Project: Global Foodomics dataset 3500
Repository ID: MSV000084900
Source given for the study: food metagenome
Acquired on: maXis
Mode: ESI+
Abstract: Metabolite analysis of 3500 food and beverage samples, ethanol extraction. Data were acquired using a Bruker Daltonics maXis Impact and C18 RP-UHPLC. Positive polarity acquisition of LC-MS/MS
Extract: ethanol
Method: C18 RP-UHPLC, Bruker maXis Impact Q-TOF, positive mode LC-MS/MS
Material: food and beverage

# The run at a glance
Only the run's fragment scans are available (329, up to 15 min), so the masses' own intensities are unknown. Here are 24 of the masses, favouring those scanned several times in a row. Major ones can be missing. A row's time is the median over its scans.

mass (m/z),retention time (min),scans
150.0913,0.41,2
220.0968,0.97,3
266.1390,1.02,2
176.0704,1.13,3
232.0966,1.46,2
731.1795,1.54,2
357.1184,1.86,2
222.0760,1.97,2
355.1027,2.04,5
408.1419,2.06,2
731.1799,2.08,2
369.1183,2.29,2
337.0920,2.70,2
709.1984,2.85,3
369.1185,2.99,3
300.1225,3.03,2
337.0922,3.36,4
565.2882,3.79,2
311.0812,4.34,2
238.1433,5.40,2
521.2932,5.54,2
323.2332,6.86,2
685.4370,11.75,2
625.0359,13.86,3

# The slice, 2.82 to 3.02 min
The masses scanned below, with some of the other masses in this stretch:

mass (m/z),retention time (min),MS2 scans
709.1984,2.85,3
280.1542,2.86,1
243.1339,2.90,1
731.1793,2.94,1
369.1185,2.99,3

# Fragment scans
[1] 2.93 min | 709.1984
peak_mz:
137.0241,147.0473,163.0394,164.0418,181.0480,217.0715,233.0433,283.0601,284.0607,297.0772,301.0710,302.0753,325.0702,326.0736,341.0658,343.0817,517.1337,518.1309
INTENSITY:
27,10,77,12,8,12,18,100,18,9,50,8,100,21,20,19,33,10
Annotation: C32H37O18+; most likely C32H36O18 as [M+H]+. No structure assigned. (p = 0.84).
Fragment ions:
- 517.1337 C25H25O12+ (loss of C7H12O6)
- 343.0817 C18H15O7+
- 341.0658 C18H13O7+
- 325.0702 C18H13O6+
- 301.0710 C16H13O6+
- 283.0601 C16H11O5+
- 233.0433 C12H9O5+
- 163.0394 C9H7O3+
- 137.0241 C7H5O3+

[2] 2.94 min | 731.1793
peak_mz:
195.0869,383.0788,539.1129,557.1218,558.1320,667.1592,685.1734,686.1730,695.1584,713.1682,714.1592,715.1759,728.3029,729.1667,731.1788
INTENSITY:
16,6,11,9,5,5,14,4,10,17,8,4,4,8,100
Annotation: C32H36NaO18+; most likely C32H36O18 as [M+Na]+. No structure assigned. A better scan would help confirm this. (p = 0.79).
Fragment ions:
- 731.1788 precursor
- 713.1682 C32H34NaO17+ (loss of H2O)
- 685.1734 C31H34NaO16+ (loss of CH2O2)
- 558.1320 C25H27NaO13+•
- 383.0788 C11H20NaO13+
- 195.0869 C7H15O6+
Candidates for C32H36O18 [M+Na]+, with the chance of each:
- O=C(OC1CC(O)(C(=O)O)CC(O)C1O)C1C(C(=O)OC2CC(O)(C(=O)O)CC(O)C2O)C(c2ccc(O)c(O)c2)C1c1ccc(O)c(O)c1: 0.39
- other: 0.61

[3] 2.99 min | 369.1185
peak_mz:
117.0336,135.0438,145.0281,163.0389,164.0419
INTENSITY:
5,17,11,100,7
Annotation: C17H21O9+; most likely C17H20O9 as [M+H]+. No structure assigned. (p = 0.99). Likely class: Cinnamic acids and derivatives.
Fragment ions:
- 163.0389 C9H7O3+
- 145.0281 C9H5O2+
- 135.0438 C8H7O2+
- 117.0336 C8H5O+

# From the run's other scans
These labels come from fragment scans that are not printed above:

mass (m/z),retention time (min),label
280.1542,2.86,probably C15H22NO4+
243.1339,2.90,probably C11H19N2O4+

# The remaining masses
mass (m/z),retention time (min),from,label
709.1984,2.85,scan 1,probably C32H36O18 [M+H]+
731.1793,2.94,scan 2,probably C32H36O18 [M+Na]+
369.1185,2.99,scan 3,probably C17H20O9 [M+H]+